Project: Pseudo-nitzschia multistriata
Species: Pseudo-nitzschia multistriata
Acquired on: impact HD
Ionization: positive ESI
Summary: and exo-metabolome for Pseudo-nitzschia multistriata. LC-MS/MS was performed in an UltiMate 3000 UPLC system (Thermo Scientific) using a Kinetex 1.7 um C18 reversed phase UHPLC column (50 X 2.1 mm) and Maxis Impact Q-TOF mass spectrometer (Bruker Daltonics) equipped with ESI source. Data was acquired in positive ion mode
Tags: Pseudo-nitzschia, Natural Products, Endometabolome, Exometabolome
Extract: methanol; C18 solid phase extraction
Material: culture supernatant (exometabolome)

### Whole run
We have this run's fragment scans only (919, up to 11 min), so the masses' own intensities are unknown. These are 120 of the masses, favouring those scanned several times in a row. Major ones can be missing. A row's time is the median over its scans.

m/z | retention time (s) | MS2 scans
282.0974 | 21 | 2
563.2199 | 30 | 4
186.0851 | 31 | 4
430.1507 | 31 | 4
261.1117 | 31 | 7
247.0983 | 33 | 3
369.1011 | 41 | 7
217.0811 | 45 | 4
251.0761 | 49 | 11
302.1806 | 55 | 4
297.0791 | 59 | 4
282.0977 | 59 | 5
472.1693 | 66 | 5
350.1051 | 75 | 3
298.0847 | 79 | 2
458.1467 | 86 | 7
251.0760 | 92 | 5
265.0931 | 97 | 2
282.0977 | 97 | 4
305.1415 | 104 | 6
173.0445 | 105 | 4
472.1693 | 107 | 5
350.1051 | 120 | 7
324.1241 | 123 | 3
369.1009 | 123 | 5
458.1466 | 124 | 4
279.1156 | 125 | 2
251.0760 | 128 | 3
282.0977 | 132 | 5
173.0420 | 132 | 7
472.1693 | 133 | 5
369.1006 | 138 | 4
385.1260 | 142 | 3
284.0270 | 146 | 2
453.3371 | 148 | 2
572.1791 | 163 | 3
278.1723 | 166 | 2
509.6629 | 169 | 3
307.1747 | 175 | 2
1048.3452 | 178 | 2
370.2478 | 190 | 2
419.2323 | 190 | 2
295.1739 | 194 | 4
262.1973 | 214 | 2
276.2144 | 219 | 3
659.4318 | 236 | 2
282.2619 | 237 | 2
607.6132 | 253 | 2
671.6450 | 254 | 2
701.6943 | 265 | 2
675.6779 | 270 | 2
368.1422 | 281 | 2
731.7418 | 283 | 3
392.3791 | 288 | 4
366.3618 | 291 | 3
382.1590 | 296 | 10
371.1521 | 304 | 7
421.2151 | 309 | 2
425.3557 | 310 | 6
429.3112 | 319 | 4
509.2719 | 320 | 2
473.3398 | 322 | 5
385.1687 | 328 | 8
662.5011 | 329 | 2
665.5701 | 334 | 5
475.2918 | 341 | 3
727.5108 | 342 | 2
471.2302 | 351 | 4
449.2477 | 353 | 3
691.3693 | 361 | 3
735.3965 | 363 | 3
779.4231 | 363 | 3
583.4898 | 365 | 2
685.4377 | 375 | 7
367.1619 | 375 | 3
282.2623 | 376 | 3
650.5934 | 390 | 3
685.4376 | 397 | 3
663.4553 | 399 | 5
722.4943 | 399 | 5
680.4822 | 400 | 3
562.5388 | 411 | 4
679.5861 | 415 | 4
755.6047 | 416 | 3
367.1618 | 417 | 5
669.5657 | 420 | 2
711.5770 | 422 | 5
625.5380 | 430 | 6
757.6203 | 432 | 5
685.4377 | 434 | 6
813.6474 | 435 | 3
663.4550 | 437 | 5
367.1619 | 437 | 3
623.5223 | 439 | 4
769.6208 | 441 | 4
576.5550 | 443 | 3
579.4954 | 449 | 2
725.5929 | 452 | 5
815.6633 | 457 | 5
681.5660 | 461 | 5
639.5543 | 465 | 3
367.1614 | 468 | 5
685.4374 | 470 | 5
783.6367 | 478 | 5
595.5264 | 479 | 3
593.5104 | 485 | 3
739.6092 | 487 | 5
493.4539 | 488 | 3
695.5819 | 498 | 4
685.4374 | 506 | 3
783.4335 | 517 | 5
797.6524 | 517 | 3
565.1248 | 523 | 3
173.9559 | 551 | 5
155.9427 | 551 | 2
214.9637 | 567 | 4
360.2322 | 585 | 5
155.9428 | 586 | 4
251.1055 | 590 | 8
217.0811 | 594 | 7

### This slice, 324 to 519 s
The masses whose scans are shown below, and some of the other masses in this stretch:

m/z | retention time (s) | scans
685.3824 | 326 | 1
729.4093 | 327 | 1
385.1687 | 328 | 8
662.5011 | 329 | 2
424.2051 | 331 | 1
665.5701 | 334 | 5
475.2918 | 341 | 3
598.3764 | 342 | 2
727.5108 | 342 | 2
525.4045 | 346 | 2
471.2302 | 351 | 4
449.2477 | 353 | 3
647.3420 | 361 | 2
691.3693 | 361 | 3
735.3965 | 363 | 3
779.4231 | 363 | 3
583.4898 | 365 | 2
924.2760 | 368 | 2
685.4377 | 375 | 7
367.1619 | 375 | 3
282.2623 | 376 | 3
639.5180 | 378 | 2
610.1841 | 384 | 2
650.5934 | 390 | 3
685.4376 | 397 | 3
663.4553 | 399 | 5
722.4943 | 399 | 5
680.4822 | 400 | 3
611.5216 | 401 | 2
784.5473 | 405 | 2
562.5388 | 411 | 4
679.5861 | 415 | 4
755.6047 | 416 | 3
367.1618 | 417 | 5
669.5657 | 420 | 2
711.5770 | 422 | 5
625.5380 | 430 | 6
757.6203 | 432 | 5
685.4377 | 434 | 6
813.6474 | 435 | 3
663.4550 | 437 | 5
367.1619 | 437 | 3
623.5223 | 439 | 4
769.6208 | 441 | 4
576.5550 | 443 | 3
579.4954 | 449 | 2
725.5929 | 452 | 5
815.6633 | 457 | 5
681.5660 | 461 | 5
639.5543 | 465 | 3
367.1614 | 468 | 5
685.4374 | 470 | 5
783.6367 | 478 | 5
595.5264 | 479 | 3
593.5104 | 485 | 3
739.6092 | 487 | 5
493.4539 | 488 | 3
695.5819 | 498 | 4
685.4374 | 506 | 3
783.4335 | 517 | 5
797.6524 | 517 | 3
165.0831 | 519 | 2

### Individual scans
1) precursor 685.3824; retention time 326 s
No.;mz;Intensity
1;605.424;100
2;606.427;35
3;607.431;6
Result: Ion C30H62NaO13S+, likely [M+Na]+ of C30H62O13S; structure open. Estimated probability 0.78.
Ranked candidates for C30H62O13S [M+Na]+:
CCCCCCCCCCCCOCCOCCOCCOCCOCCOCCOCCOCCOCCOS(=O)(=O)O: 0.48
none of these: 0.52
Annotated peaks:
m/z 605.424 C30H62NaO10+ (loss of SO3)

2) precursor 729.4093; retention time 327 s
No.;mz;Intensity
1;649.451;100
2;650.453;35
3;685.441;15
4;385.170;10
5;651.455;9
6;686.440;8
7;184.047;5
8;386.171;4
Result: Tentative composition C32H66NaO14S+. This scan alone may not settle the call. Estimated probability 0.64.
Ranked candidates for C32H66O14S [M+Na]+:
CCCCCCCCCCCCOCCOCCOCCOCCOCCOCCOCCOCCOCCOCCOS(=O)(=O)O: 0.36
none of these: 0.64
Annotated peaks:
m/z 649.451 C32H66NaO11+ (loss of SO3)
m/z 385.170 C15H29O11+

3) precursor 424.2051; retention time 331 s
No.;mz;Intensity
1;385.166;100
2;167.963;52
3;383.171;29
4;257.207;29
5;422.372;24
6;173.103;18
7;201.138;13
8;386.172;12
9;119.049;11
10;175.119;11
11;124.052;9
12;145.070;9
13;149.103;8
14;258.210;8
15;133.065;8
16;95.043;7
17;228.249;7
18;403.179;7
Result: Small ions: 173.103 C6H13N4O2+.

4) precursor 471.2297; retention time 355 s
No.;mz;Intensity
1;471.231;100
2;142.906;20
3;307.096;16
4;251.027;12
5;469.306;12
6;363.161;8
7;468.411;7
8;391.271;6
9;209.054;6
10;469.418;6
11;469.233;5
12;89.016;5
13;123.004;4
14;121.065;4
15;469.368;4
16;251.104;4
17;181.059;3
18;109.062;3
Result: Neutral losses: SO3 to 391.271. Small ions: 121.065 C8H9O+.

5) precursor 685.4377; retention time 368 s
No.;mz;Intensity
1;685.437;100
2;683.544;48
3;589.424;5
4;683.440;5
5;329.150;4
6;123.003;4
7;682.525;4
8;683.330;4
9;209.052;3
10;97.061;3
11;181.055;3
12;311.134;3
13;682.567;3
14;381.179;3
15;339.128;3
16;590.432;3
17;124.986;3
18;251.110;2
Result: Tentative composition C42H63NaO4P+. Another ion of the same compound would help confirm this.

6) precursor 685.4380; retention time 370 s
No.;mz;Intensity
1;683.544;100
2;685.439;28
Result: Ion formula C42H63NaO4P+; adduct and structure open. Another ion of the same compound would help confirm this. Much of the strong signal is not assigned to this ion.

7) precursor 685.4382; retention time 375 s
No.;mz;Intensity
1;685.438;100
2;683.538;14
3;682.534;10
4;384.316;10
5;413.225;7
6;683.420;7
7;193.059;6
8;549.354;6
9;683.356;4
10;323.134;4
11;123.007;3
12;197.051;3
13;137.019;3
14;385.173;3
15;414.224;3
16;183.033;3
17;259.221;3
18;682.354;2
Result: Tentative composition C42H63NaO4P+. Another ion of the same compound would help confirm this.

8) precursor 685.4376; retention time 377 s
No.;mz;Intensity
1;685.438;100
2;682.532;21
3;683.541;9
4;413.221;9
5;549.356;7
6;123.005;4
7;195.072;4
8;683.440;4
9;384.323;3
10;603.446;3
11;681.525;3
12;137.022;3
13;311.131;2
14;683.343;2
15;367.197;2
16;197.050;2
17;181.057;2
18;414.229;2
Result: Tentative composition C42H63NaO4P+. Another ion of the same compound would help confirm this.

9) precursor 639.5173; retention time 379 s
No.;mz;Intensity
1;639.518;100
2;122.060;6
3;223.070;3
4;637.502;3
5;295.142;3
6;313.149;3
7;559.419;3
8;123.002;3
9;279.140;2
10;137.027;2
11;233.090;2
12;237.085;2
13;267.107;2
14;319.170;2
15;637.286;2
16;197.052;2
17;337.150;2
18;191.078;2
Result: Small ions: 122.060 C7H8NO+.

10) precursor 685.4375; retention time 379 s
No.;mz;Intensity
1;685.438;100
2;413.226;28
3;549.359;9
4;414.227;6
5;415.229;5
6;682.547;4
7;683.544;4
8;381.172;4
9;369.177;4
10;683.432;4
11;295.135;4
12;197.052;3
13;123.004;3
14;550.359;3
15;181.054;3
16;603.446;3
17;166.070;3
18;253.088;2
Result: Tentative composition C42H63NaO4P+. Another ion of the same compound would help confirm this.

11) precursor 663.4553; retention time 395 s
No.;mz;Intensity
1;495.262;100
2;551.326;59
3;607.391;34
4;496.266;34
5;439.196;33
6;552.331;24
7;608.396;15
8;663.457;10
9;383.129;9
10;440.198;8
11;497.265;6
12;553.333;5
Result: Ion formula C42H64O4P+; adduct and structure open. This scan alone may not settle the call.

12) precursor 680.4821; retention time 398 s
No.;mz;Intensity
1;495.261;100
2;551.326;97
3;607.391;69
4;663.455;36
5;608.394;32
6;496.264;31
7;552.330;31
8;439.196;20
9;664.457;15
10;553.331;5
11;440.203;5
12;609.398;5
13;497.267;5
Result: Tentative composition C42H67NO4P+.

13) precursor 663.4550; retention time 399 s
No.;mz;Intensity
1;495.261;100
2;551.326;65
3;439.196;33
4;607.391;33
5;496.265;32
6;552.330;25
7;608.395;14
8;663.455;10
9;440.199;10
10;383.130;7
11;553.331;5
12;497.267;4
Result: Ion formula C42H64O4P+; adduct and structure open. This scan alone may not settle the call.

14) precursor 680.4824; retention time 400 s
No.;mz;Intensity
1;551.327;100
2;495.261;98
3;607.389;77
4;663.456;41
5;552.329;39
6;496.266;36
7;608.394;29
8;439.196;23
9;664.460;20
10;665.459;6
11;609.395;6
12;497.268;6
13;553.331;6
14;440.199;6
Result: Likely Tris(2,4-di-tert-butylphenyl)phosphate, CC(C)(C)c1ccc(OP(=O)(Oc2ccc(C(C)(C)C)cc2C(C)(C)C)Oc2ccc(C(C)(C)C)cc2C(C)(C)C)c(C(C)(C)C)c1 (C42H63O4P, [M+NH4]+). Estimated probability 0.80. Likely class: Organic phosphoric acids and derivatives.
Ranked candidates for C42H63O4P [M+NH4]+:
Tris(2,4-di-tert-butylphenyl)phosphate, CC(C)(C)c1ccc(OP(=O)(Oc2ccc(C(C)(C)C)cc2C(C)(C)C)Oc2ccc(C(C)(C)C)cc2C(C)(C)C)c(C(C)(C)C)c1: 0.80
none of these: 0.20
Annotated peaks:
m/z 663.456 C42H64O4P+ (loss of NH3)
m/z 607.389 C38H56O4P+ (loss of C4H11N)
m/z 551.327 C34H48O4P+ (loss of C8H19N)

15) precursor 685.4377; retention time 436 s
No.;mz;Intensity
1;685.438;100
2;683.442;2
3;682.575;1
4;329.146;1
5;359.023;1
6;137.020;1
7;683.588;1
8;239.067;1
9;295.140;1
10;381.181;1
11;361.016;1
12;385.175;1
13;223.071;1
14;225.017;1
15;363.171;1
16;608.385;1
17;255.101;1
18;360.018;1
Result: Ion formula C42H63NaO4P+; adduct and structure open. Another ion of the same compound would help confirm this.

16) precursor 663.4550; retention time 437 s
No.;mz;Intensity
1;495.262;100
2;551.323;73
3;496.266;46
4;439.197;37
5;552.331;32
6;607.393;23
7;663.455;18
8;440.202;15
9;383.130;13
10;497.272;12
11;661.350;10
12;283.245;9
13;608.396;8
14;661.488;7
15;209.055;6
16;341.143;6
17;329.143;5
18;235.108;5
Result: Ion formula C42H64O4P+; adduct and structure open. This scan alone may not settle the call. Much of the strong signal is not assigned to this ion.

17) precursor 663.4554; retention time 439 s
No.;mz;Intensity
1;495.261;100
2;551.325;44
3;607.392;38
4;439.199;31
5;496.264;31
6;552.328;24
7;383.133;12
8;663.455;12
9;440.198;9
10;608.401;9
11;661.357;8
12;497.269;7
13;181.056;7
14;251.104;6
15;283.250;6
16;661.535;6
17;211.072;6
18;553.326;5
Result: Ion formula C42H64O4P+; adduct and structure open. This scan alone may not settle the call.

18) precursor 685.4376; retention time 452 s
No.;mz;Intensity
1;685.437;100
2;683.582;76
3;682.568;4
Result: Ion formula C42H63NaO4P+; adduct and structure open. Another ion of the same compound would help confirm this.

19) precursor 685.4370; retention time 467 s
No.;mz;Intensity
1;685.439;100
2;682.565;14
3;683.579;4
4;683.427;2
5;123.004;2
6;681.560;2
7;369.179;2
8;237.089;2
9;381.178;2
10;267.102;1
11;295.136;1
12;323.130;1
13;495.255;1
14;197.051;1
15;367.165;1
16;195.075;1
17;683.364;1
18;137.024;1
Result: Ion formula C42H63NaO4P+; adduct and structure open. Another ion of the same compound would help confirm this.

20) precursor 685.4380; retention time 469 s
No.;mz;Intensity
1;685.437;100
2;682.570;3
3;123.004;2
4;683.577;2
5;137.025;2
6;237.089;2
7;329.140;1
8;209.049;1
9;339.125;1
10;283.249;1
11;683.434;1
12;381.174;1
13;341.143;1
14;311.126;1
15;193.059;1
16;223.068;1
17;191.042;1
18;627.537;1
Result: Ion formula C42H63NaO4P+; adduct and structure open. Another ion of the same compound would help confirm this.

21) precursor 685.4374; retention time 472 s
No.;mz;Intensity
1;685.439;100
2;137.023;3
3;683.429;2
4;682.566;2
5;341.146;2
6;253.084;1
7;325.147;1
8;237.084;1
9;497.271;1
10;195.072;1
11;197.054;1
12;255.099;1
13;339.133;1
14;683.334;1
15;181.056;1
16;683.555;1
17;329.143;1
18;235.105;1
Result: Ion formula C42H63NaO4P+; adduct and structure open. Another ion of the same compound would help confirm this.

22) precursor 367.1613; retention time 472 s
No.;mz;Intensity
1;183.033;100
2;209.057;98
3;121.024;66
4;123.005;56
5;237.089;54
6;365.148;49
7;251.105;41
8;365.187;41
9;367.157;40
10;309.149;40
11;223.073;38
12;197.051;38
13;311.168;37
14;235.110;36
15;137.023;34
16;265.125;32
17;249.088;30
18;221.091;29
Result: Small ions: 137.023 C7H5O3+.

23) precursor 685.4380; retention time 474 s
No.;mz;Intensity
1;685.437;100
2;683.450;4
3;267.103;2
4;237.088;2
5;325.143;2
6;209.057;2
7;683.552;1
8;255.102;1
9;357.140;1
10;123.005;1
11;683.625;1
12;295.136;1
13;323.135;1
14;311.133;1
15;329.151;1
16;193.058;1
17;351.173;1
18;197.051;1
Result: Tentative composition C42H63NaO4P+. Another ion of the same compound would help confirm this.

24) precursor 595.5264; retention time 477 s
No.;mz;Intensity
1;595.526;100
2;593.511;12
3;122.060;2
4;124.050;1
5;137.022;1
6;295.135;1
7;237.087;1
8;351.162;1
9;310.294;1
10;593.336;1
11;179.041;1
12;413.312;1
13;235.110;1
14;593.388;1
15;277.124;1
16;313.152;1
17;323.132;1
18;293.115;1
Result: Small ions: 124.050 C5H6N3O+, 122.060 C7H8NO+.

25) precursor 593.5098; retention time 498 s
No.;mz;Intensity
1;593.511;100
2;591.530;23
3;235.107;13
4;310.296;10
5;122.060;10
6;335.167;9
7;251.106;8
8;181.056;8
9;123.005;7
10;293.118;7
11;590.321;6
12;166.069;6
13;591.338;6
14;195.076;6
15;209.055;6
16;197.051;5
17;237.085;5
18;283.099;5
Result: Small ions: 122.060 C7H8NO+.

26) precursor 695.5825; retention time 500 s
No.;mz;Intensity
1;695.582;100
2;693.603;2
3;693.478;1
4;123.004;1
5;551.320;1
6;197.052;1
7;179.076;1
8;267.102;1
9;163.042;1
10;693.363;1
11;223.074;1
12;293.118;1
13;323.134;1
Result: Likely inorganic or metal-containing ion. This scan alone may not settle the call. Estimated probability 0.78.

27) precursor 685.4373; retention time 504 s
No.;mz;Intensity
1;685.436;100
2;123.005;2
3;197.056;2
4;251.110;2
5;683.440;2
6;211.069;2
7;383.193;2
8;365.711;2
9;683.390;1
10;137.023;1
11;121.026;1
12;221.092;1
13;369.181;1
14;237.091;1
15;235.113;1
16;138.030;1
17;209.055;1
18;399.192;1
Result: Tentative composition C42H63NaO4P+. Another ion of the same compound would help confirm this.

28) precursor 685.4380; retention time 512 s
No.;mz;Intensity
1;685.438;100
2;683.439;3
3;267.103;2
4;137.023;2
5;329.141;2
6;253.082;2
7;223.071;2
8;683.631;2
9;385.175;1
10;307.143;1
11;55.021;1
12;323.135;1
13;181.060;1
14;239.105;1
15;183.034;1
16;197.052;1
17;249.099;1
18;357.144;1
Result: Ion formula C42H63NaO4P+; adduct and structure open. Another ion of the same compound would help confirm this.

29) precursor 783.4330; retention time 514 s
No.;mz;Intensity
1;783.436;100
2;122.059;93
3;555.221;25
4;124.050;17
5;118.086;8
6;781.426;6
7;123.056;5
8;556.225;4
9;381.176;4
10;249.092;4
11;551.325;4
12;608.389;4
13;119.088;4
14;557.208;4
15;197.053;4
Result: Small ions: 124.050 C5H6N3O+, 118.086 C5H12NO2+.

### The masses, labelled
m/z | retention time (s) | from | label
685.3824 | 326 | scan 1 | probably C30H62O13S [M+Na]+
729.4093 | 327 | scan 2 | tentatively C32H66NaO14S+
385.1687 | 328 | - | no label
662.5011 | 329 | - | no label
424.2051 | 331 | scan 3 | no label
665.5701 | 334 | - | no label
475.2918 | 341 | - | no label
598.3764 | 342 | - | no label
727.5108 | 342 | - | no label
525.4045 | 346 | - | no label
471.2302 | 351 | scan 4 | no label
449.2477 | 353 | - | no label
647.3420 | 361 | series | probably an ethoxylated polymer, one of a series with steps of C2H4O
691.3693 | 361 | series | probably an ethoxylated polymer, one of a series with steps of C2H4O
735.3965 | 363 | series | probably an ethoxylated polymer, one of a series with steps of C2H4O
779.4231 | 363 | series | probably an ethoxylated polymer, one of a series with steps of C2H4O
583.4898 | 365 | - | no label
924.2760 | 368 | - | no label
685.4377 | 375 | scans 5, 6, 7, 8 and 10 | tentatively C42H63NaO4P+
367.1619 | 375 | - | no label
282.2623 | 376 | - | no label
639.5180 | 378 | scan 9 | no label
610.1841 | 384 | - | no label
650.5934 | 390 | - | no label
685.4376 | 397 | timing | probably [M+Na]+ of the molecule that gives 680.4822 (likely Tris(2,4-di-tert-butylphenyl)phosphate), usually a lab contaminant
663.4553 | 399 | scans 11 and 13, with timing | probably [M+H]+ of the molecule that gives 680.4822 (likely Tris(2,4-di-tert-butylphenyl)phosphate), usually a lab contaminant
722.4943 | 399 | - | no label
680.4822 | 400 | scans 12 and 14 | likely Tris(2,4-di-tert-butylphenyl)phosphate, C42H63O4P [M+NH4]+, usually a lab contaminant
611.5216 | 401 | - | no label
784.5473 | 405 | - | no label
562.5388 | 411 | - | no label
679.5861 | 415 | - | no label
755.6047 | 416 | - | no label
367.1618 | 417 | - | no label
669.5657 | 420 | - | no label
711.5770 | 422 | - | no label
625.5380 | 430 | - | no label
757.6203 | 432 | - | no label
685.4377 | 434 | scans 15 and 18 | probably C42H63NaO4P+
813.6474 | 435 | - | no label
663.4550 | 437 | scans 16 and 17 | probably C42H64O4P+ (the spectrum may be mixed)
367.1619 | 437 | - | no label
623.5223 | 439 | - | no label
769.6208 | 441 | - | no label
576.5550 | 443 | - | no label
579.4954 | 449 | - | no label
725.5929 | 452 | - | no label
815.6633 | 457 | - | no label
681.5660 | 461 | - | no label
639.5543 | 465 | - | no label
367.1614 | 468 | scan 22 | no label
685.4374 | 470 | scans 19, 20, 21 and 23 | probably C42H63NaO4P+
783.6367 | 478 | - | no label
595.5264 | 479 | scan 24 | no label
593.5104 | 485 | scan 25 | no label
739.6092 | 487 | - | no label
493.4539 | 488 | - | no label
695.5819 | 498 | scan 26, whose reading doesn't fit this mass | no label
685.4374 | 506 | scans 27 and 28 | tentatively C42H63NaO4P+
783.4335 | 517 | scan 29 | no label
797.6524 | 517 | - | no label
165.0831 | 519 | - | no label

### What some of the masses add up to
- At 400 s, 3 masses probably come from one molecule, likely Tris(2,4-di-tert-butylphenyl)phosphate (C42H63O4P), usually a lab contaminant: 680.4822 [M+NH4]+, 663.4553 [M+H]+ and 685.4376 [M+Na]+.